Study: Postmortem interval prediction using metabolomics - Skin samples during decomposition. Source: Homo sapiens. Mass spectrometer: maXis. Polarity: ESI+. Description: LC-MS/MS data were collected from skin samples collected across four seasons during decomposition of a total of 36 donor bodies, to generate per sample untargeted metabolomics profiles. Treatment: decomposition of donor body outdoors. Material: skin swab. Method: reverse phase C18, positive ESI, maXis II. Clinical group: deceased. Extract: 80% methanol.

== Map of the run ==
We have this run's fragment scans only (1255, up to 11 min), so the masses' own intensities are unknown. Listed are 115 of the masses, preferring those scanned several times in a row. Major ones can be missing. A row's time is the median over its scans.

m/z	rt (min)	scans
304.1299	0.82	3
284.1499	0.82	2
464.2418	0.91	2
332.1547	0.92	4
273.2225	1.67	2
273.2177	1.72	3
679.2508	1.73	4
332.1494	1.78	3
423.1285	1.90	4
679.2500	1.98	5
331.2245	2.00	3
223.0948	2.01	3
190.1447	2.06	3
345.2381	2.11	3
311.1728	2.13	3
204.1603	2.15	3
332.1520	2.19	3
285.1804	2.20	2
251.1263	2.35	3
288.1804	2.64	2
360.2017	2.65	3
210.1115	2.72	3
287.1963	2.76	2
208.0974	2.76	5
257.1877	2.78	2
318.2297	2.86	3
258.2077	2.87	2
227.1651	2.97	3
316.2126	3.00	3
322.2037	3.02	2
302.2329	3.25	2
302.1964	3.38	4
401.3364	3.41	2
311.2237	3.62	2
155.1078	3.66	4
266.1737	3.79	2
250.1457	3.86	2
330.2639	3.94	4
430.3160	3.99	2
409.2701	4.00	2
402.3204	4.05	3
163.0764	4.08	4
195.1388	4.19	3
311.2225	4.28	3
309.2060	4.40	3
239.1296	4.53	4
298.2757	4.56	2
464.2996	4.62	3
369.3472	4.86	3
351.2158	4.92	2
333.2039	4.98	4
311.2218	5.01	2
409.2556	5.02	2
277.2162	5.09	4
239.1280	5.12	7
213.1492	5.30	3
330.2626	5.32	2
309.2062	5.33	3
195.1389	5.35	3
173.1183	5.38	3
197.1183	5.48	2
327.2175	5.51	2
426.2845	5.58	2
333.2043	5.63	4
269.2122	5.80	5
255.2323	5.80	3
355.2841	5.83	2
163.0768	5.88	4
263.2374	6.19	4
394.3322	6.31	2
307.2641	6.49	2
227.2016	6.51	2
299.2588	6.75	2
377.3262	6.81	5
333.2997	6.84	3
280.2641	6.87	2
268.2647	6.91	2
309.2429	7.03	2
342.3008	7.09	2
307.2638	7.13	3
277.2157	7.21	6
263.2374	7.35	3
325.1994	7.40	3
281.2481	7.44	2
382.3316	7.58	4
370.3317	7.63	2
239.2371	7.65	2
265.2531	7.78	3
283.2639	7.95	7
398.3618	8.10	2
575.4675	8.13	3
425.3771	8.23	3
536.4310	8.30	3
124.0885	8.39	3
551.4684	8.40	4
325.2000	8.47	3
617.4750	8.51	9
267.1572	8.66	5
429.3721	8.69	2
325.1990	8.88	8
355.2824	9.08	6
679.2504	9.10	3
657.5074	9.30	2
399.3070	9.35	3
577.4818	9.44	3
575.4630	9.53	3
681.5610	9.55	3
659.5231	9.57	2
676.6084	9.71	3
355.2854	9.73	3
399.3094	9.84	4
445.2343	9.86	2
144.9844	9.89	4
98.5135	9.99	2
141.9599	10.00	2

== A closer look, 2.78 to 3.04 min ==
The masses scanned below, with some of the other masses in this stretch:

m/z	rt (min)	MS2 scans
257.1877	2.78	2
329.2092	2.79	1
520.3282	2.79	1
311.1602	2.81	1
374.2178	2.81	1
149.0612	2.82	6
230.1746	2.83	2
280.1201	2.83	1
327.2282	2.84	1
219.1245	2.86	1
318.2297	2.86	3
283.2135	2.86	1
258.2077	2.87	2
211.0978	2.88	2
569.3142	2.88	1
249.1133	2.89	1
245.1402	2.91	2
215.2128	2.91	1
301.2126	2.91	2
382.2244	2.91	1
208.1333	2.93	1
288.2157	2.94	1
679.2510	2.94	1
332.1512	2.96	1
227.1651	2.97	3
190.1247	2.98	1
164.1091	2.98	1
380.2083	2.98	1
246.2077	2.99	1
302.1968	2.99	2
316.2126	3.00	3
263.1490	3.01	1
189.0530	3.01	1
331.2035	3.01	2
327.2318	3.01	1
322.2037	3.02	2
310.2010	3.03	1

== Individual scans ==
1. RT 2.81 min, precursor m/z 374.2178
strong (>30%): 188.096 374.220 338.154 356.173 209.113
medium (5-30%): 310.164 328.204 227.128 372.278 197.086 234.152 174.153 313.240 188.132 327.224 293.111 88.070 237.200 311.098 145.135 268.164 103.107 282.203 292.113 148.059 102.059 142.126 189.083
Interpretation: Small ions: 145.135 C7H17N2O+. No confident formula. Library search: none.

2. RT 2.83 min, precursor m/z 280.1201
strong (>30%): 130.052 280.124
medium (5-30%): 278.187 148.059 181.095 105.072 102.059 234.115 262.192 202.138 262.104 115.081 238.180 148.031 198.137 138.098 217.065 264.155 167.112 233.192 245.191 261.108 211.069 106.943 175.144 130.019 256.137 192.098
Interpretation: Ion formula probably C14H18NO5+. A better scan would help confirm this. Much of the strong signal is not assigned to this ion.

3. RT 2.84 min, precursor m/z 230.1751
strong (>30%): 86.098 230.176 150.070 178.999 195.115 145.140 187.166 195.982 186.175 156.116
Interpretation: Ion formula probably C12H24NO3+.

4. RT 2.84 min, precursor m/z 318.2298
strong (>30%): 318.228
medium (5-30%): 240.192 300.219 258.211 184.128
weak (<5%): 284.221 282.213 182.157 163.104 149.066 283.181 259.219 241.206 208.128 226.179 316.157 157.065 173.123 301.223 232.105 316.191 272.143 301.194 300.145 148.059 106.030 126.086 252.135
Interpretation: Ion formula probably C16H32NO5+. A better scan would help confirm this.

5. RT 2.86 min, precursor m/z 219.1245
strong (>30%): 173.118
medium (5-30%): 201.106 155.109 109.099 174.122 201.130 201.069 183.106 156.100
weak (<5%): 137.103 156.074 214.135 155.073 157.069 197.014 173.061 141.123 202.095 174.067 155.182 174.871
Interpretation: C10H19O5+; most likely C10H18O5 as [M+H]+. No structure assigned. A better scan would help confirm this.
Fragment ions: 173.118 C9H17O3+ (loss of CH2O2)

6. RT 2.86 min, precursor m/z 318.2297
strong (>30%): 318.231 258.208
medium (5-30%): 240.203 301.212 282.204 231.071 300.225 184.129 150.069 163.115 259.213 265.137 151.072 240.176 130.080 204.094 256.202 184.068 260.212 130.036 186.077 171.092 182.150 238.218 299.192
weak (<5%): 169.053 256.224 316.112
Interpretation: Ion formula probably C16H32NO5+. A better scan would help confirm this.

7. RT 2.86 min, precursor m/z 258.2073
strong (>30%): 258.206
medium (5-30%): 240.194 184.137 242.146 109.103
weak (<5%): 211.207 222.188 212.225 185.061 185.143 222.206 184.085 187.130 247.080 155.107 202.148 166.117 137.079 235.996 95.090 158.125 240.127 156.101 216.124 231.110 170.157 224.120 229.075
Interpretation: Ion formula probably C14H28NO3+.

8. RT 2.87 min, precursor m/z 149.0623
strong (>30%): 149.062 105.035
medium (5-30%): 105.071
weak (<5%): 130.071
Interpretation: Ion formula probably C6H13O2S+.

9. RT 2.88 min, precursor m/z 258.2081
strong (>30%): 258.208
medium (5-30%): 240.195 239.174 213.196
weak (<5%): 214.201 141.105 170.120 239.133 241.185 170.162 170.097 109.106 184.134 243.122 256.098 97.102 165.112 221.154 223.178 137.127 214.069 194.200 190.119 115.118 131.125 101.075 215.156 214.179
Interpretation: Ion formula probably C14H28NO3+. A better scan would help confirm this.

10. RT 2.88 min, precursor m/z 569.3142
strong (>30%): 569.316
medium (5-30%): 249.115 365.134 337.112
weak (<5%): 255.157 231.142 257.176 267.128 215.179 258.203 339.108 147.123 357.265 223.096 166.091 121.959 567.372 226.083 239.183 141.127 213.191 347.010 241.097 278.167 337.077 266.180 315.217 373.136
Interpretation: Composition C24H50NaO13+; not identified further. This ion alone may not settle the call.

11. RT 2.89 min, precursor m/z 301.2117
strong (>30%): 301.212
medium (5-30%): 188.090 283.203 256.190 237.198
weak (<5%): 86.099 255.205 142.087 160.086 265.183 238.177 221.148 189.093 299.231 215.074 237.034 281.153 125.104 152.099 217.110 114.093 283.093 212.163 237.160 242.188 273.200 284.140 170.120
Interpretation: Losses from the precursor: H2O to 283.203, CH3NO to 256.190, CH2O2 to 255.205, CH2O2 + H2O to 237.198. Ranked ion formulas (unconfirmed): C15H29N2O4+ 0.71. Top candidate: [M+H]+ of C15H28N2O4. Under C15H29N2O4+: fragments: 283.203 C15H27N2O3+, 256.190 C14H26NO3+, 255.205 C14H27N2O2+, 237.198 C14H25N2O+, 237.160 C13H21N2O2+, 221.148 C9H21N2O4+, 212.163 C12H22NO2+, 188.090 C8H14NO4+, 142.087 C7H12NO2+. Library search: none.

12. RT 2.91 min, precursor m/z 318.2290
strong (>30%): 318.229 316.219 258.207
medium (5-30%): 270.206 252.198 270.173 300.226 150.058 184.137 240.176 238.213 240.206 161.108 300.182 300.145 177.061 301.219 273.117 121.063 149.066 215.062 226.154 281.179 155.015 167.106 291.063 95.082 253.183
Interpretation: Ion formula probably C16H32NO5+. A better scan would help confirm this.

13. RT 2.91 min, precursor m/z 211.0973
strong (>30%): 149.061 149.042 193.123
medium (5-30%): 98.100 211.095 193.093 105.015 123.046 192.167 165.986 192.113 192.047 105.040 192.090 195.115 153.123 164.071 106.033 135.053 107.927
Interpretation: Composition C11H15O4+; not identified further. A better scan would help confirm this. Much of the strong signal is not assigned to this ion.

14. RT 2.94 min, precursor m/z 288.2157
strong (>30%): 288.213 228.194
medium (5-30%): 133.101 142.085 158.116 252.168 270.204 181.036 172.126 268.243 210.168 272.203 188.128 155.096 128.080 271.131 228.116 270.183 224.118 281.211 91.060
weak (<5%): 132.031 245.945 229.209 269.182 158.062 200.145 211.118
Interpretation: Losses from the precursor: H2O to 270.204, C2H4O2 to 228.194, C6H6 to 210.168. Ranked ion formulas (unconfirmed): C15H30NO4+ 0.75. Top candidate: [M+H]+ of C15H29NO4. Under C15H30NO4+: peaks explained: 270.204 C15H28NO3+, 228.194 C13H26NO2+, 200.145 C14H18N+, 188.128 C9H18NO3+, 142.085 C7H12NO2+, 133.101 C10H13+, 132.031 C4H6NO4+. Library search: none.

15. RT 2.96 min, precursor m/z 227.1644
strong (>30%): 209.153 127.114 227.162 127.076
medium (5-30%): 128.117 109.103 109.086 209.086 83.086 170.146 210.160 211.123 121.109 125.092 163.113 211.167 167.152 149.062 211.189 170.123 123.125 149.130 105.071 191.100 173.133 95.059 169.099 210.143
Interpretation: Ion formula probably C13H23O3+.
Fragment ions: 227.162 precursor | 209.153 C13H21O2+ (loss of H2O) | 173.133 C13H17+ (loss of 3 H2O) | 163.113 C11H15O+ | 127.114 C8H15O+ (loss of C5H8O2) | 127.076 C7H11O2+ (loss of C6H12O) | 105.071 C8H9+ | 83.086 C6H11+ (loss of C7H12O3)

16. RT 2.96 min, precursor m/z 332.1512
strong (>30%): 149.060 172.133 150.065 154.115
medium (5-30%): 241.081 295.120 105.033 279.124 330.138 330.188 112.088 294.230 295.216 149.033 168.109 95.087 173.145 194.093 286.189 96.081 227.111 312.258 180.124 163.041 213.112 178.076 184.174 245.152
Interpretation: Ion formula probably C18H22NO5+. A better scan would help confirm this.

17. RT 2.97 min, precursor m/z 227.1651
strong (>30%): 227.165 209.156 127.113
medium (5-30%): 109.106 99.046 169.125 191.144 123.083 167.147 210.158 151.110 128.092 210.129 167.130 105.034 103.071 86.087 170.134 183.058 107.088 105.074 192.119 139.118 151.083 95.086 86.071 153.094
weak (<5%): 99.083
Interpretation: Ion formula probably C13H23O3+.
Fragment ions: 227.165 precursor | 209.156 C13H21O2+ (loss of H2O) | 191.144 C13H19O+ (loss of 2 H2O) | 151.110 C10H15O+ (loss of C3H8O2) | 127.113 C8H15O+ (loss of C5H8O2) | 105.034 C7H5O+ | 99.046 C5H7O2+ (loss of C8H16O) | 95.086 C7H11+ (loss of C6H12O3)

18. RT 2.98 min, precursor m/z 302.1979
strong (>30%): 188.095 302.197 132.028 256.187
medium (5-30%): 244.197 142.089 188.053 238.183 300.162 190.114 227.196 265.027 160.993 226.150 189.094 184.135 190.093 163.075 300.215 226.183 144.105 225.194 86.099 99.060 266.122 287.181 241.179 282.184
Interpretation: Ion formula probably C15H28NO5+. A better scan would help confirm this. Much of the strong signal is not assigned to this ion.

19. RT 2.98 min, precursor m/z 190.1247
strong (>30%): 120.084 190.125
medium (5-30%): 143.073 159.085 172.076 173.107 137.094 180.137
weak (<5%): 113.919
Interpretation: Ranked ion formulas (unconfirmed): C9H20NOS+ 0.23. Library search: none.

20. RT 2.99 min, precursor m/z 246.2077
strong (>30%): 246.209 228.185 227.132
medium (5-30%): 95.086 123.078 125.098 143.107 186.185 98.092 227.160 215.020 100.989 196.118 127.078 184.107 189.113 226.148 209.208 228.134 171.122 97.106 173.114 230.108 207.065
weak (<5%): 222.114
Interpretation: Ion formula probably C13H28NO3+. A better scan would help confirm this.

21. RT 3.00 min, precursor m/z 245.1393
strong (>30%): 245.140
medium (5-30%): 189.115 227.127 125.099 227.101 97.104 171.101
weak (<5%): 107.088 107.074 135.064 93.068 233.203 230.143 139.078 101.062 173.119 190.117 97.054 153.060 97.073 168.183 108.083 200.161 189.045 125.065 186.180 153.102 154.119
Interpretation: Composition C12H21O5+; not identified further. A better scan would help confirm this.

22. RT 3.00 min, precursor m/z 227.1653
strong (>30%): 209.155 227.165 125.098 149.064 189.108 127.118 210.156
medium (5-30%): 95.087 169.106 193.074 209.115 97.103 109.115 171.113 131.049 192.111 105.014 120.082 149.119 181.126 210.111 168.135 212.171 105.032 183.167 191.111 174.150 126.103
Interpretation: Losses from the precursor: H2O to 209.155, C6H6 to 149.119. Small ions: 125.098 C8H13O+, 97.103 C7H13+, 95.087 C7H11+. No confident formula. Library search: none.

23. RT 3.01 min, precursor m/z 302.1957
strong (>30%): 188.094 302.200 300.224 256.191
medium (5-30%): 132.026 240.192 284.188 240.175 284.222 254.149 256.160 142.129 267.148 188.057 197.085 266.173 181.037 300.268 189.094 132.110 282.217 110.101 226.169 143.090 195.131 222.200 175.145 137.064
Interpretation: Losses from the precursor: H2O to 284.188, 2 H2O to 266.173, CH2O2 to 256.191. No confident formula. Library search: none.

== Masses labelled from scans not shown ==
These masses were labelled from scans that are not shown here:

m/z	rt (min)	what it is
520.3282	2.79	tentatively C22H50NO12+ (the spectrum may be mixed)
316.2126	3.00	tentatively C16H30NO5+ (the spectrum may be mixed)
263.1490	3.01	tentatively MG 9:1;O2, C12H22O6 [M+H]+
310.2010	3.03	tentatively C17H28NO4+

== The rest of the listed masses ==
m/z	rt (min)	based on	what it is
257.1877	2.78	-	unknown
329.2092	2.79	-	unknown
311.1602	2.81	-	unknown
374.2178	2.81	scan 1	unknown
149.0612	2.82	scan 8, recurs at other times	tentatively C6H13O2S+ (perhaps background, or a peak's tail)
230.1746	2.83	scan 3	tentatively C12H24NO3+
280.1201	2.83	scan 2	tentatively C14H18NO5+ (the spectrum may be mixed)
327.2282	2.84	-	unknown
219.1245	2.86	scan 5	probably C10H18O5 [M+H]+
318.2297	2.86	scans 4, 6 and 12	tentatively C16H32NO5+
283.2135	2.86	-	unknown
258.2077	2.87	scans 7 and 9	tentatively C14H28NO3+
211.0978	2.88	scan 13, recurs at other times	probably C11H15O4+ (the spectrum may be mixed) (perhaps background, or a peak's tail)
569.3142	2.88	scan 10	probably C24H50NaO13+
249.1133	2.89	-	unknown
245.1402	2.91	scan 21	probably C12H21O5+
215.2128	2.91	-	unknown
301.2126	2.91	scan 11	unknown
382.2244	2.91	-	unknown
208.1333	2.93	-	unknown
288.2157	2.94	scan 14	unknown
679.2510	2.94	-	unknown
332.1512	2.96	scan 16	tentatively C18H22NO5+
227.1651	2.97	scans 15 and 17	tentatively C13H23O3+
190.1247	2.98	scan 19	unknown
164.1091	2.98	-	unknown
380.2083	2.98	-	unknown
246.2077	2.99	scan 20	tentatively C13H28NO3+
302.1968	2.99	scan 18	tentatively C15H28NO5+ (the spectrum may be mixed)
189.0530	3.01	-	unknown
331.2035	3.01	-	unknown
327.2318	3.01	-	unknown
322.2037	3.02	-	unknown